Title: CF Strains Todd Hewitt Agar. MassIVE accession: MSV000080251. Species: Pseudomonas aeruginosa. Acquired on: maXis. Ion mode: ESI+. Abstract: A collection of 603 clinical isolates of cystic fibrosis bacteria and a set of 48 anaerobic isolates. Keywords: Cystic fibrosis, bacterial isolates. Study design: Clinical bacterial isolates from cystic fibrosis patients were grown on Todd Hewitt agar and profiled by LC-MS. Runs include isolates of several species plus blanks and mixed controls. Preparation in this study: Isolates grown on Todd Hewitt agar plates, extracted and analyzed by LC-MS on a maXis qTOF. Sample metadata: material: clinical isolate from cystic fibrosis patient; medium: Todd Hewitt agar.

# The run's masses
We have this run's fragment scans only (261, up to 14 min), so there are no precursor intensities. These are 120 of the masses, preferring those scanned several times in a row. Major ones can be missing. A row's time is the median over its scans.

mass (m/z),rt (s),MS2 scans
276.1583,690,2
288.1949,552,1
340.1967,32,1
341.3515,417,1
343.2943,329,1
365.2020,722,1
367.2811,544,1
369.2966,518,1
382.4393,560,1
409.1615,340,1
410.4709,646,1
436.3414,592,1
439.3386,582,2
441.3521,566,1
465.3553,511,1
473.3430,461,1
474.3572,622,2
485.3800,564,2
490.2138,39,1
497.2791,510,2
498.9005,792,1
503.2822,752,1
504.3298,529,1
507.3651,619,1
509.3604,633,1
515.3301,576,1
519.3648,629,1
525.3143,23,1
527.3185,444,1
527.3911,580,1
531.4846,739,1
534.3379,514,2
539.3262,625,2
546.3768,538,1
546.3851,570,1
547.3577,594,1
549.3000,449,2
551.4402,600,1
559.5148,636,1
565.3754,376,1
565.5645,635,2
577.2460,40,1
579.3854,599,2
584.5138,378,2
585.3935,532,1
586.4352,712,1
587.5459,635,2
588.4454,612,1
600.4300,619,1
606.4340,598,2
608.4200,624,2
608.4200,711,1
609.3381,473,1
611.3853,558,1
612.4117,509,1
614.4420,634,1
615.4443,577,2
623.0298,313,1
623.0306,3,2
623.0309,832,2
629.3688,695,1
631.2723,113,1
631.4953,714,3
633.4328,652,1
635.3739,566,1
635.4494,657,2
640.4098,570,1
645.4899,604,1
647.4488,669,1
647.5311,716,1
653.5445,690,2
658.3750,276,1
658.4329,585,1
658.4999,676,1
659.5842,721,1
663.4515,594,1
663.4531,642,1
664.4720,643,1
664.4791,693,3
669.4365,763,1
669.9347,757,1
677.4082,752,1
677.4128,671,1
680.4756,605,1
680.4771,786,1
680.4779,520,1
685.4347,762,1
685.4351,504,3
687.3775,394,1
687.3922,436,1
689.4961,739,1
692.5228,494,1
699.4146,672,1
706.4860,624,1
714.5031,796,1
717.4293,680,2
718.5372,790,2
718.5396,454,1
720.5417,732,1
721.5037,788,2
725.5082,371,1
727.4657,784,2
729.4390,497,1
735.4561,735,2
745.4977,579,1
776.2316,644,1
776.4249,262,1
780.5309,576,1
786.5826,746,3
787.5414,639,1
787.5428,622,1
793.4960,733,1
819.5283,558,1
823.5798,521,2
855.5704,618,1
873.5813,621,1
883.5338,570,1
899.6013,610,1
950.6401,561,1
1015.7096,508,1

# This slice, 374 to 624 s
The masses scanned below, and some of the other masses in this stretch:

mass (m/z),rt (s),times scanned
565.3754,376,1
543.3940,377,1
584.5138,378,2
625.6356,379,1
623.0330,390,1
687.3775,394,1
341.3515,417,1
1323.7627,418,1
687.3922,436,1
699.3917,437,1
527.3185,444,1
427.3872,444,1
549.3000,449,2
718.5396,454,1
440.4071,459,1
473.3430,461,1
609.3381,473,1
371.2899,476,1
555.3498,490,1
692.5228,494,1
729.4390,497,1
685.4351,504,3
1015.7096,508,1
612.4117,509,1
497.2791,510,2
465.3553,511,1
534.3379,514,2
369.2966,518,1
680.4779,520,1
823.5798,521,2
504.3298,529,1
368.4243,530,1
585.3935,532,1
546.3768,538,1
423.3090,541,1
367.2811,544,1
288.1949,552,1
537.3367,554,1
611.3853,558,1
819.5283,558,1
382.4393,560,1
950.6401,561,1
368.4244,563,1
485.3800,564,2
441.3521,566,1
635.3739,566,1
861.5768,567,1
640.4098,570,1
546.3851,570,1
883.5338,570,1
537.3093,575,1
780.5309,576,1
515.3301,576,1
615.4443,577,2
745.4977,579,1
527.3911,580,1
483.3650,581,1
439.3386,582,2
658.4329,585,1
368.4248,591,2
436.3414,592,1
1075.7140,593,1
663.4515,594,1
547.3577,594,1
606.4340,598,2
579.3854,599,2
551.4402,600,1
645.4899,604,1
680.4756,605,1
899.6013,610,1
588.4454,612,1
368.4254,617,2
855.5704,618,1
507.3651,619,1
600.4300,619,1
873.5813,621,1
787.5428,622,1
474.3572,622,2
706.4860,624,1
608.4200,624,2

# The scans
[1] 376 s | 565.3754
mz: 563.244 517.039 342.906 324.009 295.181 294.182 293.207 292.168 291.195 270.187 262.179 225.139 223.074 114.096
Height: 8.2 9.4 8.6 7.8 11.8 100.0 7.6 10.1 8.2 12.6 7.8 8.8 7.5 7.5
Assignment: Best ion formula, uncertain: C36H50N2NaO2+. Another ion of the same compound would help confirm this. (p = 0.80).
Peak formulas, by exact mass:
- 225.139 C15H17N2+
- 295.181 C19H23N2O+

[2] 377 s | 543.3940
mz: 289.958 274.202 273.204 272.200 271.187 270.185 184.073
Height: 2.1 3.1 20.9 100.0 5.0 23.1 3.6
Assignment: Best ion formula, uncertain: C36H51N2O2+. This scan alone may not settle the call. (p = 0.81).
Peak formulas, by exact mass:
- 270.185 C18H24NO+
- 272.200 C18H26NO+

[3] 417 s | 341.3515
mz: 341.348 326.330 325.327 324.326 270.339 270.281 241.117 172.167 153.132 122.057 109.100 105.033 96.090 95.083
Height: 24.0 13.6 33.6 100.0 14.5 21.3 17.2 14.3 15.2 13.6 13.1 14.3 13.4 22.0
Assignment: Likely formula C21H44N2O ([M+H]+, ion C21H45N2O+).

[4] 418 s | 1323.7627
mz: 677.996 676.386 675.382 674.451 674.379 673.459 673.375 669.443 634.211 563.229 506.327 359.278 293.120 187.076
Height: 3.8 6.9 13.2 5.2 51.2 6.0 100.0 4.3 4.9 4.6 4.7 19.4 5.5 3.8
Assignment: Best ion formula, uncertain: C64H116NaO26+. Another ion of the same compound would help confirm this. Some main peaks are unassigned, so the spectrum may be mixed.

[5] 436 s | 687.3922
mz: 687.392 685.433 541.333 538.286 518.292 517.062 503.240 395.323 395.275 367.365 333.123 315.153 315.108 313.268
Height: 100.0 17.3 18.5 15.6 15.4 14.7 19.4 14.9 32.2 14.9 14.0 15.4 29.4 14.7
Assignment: Best ion formula, uncertain: C33H60NaO13+.

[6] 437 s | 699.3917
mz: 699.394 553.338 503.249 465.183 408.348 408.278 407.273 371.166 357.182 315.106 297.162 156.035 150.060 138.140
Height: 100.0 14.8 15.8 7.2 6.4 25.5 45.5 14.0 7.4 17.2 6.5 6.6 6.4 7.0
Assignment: Ranked ion formulas (unconfirmed): C42H50F3N4O2+, score 0.34. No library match.

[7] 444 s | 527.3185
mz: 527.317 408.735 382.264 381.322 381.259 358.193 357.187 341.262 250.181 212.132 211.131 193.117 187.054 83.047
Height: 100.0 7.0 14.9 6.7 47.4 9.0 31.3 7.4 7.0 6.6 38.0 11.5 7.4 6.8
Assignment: [M+Na]+ of C26H48O9; probably Rha-C10-C10, CCCCCCCC(CC(=O)O)OC(=O)CC(CCCCCCC)OC1OC(C)C(O)C(O)C1O or a near isomer. (p = 0.75).
Chance of each structure for C26H48O9 [M+Na]+:
- Rha-C10-C10, CCCCCCCC(CC(=O)O)OC(=O)CC(CCCCCCC)OC1OC(C)C(O)C(O)C1O: 0.43
- CC1OC(OCCCCCCCCCC(=O)OCCCCCCCCCC(=O)O)C(O)C(O)C1O: 0.07
- CCCCCCCCC(OC(=O)CC(CCCCCCC)OC1OC(C)C(O)C(O)C1O)C(=O)O: 0.06
- something else: 0.44
Peak formulas, by exact mass:
- 83.047 C3H8NaO+
- 381.259 C20H38NaO5+
- 527.317 C26H48NaO9+ (precursor)

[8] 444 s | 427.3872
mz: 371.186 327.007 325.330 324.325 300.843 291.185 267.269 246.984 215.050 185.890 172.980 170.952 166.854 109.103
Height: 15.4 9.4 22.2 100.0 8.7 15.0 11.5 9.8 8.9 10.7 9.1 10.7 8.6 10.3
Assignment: Likely formula C25H50N2O3 ([M+H]+, ion C25H51N2O3+). This scan alone may not settle the call. (p = 0.85).
Chance of each structure for C25H50N2O3 [M+H]+:
- carboxymethyl-dimethyl-[3-(octadecanoylamino)propyl]azanium, CCCCCCCCCCCCCCCCCC(=O)NCCC[N+](C)(C)CC(=O)[O-]: 0.31
- CC(C)CCCCCCCCCCCCCCC(=O)NCCC[N+](C)(C)CC(=O)[O-]: 0.06
- something else: 0.63
Peak formulas, by exact mass:
- 267.269 C18H35O+
- 324.325 C21H42NO+

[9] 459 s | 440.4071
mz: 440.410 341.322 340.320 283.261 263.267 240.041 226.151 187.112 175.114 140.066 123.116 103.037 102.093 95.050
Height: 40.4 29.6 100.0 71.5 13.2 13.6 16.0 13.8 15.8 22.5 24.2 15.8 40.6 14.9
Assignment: Fragments with one fitting formula: 95.050 C6H7O+. No formula scored well. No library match.

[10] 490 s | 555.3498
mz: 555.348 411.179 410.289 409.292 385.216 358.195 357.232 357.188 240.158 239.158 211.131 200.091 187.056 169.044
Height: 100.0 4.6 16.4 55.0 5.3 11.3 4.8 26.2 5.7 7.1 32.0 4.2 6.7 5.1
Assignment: Best ion formula, uncertain: C28H52NaO9+. (p = 0.60).
Chance of each structure for C28H52O9 [M+Na]+:
- CCCCCCCCCC(CC(=O)O)OC(=O)CC(CCCCCCC)OC1OC(C)C(O)C(O)C1O: 0.09
- CCCCCCCCCC(CC(=O)OC(CCCCCCC)CC(=O)O)OC1OC(C)C(O)C(O)C1O: 0.04
- something else: 0.87
Peak formulas, by exact mass:
- 187.056 C6H12NaO5+
- 385.216 C18H34NaO7+
- 409.292 C22H42NaO5+
- 555.348 C28H52NaO9+ (precursor)

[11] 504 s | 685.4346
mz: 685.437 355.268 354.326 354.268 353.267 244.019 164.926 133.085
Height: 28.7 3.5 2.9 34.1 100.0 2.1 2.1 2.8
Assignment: Composition C42H63NaO4P+; not identified further. Another ion of the same compound would help confirm this.

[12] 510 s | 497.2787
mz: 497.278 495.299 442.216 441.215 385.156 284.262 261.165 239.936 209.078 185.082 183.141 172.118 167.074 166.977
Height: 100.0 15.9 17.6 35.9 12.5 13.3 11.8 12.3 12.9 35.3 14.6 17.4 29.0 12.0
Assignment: Best ion formula, uncertain: C28H43NaO4P+. Another ion of the same compound would help confirm this.

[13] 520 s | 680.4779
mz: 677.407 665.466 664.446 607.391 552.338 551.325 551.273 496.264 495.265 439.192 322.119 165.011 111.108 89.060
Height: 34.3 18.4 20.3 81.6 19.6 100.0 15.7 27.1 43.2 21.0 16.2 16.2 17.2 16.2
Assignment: Best ion formula, uncertain: C42H67NO4P+. This scan alone may not settle the call.

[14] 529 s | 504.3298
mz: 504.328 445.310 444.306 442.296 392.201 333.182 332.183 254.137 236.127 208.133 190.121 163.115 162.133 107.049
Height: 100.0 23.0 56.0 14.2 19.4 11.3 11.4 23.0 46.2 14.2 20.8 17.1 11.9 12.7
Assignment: Best ion formula, uncertain: C27H47NNaO6+. (p = 0.61).
Peak formulas, by exact mass:
- 107.049 C7H7O+
- 208.133 C12H18NO2+
- 332.183 C17H27NNaO4+
- 392.201 C19H31NNaO6+
- 444.306 C25H43NNaO4+ loss of C2H4O2
- 504.328 C27H47NNaO6+ (precursor)

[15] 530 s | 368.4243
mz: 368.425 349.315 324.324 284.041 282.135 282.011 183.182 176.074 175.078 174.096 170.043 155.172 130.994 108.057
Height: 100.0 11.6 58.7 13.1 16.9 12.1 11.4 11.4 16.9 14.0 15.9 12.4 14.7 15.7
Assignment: Best ion formula, uncertain: C25H54N+. This scan alone may not settle the call. Some main peaks are unassigned, so the spectrum may be mixed.

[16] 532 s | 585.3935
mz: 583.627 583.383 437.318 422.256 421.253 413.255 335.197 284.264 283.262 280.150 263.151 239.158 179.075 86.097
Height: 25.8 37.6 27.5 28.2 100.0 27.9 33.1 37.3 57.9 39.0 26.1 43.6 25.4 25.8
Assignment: Fragments with one fitting formula: 86.097 C5H12N+. No formula scored well. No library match.

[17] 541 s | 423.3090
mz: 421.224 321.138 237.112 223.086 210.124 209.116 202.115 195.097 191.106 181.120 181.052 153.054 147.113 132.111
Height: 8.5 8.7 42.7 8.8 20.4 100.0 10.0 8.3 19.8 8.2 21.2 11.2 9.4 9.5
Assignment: Best ion formula, uncertain: C25H43O5+. This scan alone may not settle the call. (p = 0.80).
Peak formulas, by exact mass:
- 153.054 C8H9O3+
- 191.106 C12H15O2+
- 209.116 C12H17O3+
- 237.112 C13H17O4+

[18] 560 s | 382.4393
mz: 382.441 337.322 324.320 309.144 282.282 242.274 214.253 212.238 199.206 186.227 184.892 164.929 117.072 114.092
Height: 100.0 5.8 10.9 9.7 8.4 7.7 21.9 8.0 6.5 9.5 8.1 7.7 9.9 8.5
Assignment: Tentatively Didodecyl-dimethylammonium, CCCCCCCCCCCC[N+](C)(C)CCCCCCCCCCCC or a related isomer (C26H56N, [M]+).

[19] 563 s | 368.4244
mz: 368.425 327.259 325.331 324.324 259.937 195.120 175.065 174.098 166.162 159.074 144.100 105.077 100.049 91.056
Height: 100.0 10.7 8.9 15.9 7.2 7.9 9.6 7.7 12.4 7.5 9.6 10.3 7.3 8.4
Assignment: Best ion formula, uncertain: C25H54N+. This scan alone may not settle the call.

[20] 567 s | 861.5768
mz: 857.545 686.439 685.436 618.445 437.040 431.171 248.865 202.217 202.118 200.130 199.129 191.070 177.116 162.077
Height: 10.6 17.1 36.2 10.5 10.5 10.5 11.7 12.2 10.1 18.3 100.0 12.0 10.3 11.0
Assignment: Best ion formula, uncertain: C48H82N2O9P+. This scan alone may not settle the call.

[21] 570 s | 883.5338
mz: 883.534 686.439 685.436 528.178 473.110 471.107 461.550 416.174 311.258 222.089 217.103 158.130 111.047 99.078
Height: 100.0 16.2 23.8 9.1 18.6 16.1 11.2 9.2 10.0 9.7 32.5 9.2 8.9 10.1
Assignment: Best ion formula, uncertain: C45H81NaO13P+. Another ion of the same compound would help confirm this. (p = 0.59).
Peak formulas, by exact mass:
- 217.103 C8H18NaO5+
- 311.258 C19H35O3+
- 883.534 C45H81NaO13P+ (precursor)

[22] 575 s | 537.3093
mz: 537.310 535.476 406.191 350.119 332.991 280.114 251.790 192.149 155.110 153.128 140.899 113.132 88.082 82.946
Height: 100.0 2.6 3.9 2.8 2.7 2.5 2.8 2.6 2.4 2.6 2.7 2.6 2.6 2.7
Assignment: Best ion formula, uncertain: C31H47NaO4P+. Another ion of the same compound would help confirm this.

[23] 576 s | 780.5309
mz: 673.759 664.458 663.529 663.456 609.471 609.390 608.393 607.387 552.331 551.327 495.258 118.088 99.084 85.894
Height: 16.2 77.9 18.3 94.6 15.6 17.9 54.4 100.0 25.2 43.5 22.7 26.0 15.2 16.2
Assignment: No formula scored well. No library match.

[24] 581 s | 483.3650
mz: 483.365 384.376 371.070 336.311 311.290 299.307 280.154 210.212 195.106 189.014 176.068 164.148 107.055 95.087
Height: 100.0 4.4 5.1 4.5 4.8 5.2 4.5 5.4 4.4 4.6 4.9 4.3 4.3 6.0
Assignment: Best ion formula, uncertain: C26H52NaO6+. Another ion of the same compound would help confirm this.

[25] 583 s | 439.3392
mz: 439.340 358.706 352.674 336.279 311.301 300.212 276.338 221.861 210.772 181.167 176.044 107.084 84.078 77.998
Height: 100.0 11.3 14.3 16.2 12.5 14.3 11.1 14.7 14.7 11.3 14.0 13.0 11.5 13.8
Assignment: Best ion formula, uncertain: C24H48NaO5+. Another ion of the same compound would help confirm this.

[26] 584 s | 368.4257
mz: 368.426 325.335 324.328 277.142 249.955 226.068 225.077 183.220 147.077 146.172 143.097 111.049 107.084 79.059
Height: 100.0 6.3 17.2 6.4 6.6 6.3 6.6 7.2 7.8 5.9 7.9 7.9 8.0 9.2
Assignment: Best ion formula, uncertain: C25H54N+. This scan alone may not settle the call.

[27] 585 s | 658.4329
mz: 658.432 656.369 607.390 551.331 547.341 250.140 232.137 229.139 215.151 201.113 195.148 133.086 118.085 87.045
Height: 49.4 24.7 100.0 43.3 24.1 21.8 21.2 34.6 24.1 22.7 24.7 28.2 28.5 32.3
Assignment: Fragments with one fitting formula: 118.085 C5H12NO2+, 87.045 C4H7O2+. No formula scored well. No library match.

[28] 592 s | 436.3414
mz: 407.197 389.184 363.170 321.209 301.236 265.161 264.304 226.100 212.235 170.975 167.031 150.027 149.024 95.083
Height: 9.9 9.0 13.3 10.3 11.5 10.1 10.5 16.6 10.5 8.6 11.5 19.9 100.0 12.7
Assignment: Best ion formula, uncertain: C26H46NO4+.

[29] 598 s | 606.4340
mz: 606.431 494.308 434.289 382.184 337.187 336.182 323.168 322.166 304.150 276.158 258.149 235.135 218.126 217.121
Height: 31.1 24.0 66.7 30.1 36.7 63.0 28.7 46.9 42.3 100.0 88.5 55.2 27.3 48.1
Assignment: No formula scored well. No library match.

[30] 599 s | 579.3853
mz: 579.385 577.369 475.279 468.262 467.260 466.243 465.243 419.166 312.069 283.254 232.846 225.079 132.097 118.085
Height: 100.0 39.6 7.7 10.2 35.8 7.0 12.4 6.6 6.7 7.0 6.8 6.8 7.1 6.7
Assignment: Fragments with one fitting formula: 118.085 C5H12NO2+. No formula scored well. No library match.

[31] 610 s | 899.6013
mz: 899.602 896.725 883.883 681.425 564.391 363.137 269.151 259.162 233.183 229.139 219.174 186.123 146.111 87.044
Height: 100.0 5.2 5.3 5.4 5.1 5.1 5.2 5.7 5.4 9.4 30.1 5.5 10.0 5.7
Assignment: Fragments with one fitting formula: 87.044 C4H7O2+. No formula scored well. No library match.

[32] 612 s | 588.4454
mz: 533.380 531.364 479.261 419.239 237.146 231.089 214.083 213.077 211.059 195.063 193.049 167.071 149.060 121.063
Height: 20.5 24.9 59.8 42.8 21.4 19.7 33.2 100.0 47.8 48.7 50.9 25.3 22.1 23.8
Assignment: Best ion formula, uncertain: C32H62NO8+. Another ion of the same compound would help confirm this.

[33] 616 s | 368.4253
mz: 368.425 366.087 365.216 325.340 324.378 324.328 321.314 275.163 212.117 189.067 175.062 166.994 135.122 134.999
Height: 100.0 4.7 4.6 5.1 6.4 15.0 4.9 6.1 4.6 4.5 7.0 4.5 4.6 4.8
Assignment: Best ion formula, uncertain: C25H54N+.

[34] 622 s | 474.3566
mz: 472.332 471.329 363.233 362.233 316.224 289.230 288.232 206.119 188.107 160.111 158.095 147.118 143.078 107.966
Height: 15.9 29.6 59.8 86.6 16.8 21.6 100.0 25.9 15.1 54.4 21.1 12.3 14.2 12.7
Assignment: Best ion formula, uncertain: C29H48NO4+. (p = 0.81).
Peak formulas, by exact mass:
- 147.118 C11H15+
- 158.095 C11H12N+
- 160.111 C11H14N+
- 188.107 C12H14NO+
- 206.119 C12H16NO2+
- 288.232 C19H30NO+
- 316.224 C20H30NO2+
- 362.233 C21H32NO4+

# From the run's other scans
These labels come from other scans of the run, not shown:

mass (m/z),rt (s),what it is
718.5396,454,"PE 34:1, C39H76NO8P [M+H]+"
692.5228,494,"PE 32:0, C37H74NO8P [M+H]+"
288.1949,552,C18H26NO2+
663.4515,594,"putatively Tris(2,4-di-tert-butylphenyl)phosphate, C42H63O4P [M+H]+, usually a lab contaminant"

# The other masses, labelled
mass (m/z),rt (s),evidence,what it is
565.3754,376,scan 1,tentatively C36H50N2NaO2+
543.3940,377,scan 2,tentatively C36H51N2O2+
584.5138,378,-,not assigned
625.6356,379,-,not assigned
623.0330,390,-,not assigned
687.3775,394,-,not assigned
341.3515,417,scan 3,probably C21H44N2O [M+H]+
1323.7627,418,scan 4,tentatively C64H116NaO26+ (the spectrum may be mixed)
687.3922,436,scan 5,tentatively C33H60NaO13+
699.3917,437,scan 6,not assigned
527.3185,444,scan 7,"likely Rha-C10-C10 or an isomer, C26H48O9 [M+Na]+"
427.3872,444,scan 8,probably C25H50N2O3 [M+H]+
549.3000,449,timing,probably [M+2Na-H]+ of the molecule that gives 527.3185 (likely Rha-C10-C10 or an isomer)
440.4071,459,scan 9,not assigned
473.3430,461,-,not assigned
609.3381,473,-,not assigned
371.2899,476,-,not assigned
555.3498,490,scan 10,tentatively C28H52NaO9+
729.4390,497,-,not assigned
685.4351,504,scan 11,probably C42H63NaO4P+
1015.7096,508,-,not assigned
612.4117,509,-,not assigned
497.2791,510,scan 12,tentatively C28H43NaO4P+
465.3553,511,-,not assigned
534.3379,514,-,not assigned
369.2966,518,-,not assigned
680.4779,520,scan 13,tentatively C42H67NO4P+
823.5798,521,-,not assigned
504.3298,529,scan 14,tentatively C27H47NNaO6+
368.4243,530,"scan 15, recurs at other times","tentatively C25H54N+ (the spectrum may be mixed) (perhaps background, or a peak's tail)"
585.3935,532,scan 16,not assigned
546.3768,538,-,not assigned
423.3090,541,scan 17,tentatively C25H43O5+
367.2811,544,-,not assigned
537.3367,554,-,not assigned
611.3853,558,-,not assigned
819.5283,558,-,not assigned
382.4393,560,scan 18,"tentatively Didodecyl-dimethylammonium or an isomer, C26H56N [M]+, usually a lab contaminant"
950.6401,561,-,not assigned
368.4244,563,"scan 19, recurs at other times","tentatively C25H54N+ (perhaps background, or a peak's tail)"
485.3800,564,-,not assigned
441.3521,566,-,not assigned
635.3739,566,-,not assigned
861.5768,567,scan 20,tentatively C48H82N2O9P+
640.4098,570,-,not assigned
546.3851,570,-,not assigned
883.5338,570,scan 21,tentatively C45H81NaO13P+
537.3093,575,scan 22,tentatively C31H47NaO4P+
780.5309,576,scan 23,not assigned
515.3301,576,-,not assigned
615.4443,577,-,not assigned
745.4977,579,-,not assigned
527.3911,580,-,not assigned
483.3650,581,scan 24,tentatively C26H52NaO6+
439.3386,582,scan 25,tentatively C24H48NaO5+
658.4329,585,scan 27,not assigned
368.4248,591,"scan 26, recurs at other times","tentatively C25H54N+ (perhaps background, or a peak's tail)"
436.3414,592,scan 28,tentatively C26H46NO4+
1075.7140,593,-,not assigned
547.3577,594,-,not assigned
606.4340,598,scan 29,not assigned
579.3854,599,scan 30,not assigned
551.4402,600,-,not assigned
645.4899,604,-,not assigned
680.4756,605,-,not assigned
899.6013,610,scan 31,not assigned
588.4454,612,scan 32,tentatively C32H62NO8+
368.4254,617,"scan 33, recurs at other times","tentatively C25H54N+ (perhaps background, or a peak's tail)"
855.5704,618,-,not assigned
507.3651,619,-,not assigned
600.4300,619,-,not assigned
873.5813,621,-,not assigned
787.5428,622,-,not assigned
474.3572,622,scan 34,tentatively C29H48NO4+
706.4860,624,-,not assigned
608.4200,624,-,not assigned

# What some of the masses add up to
- At 444 s, 2 masses probably come from one molecule, likely Rha-C10-C10 or an isomer (C26H48O9): 527.3185 [M+Na]+ and 549.3000 [M+2Na-H]+.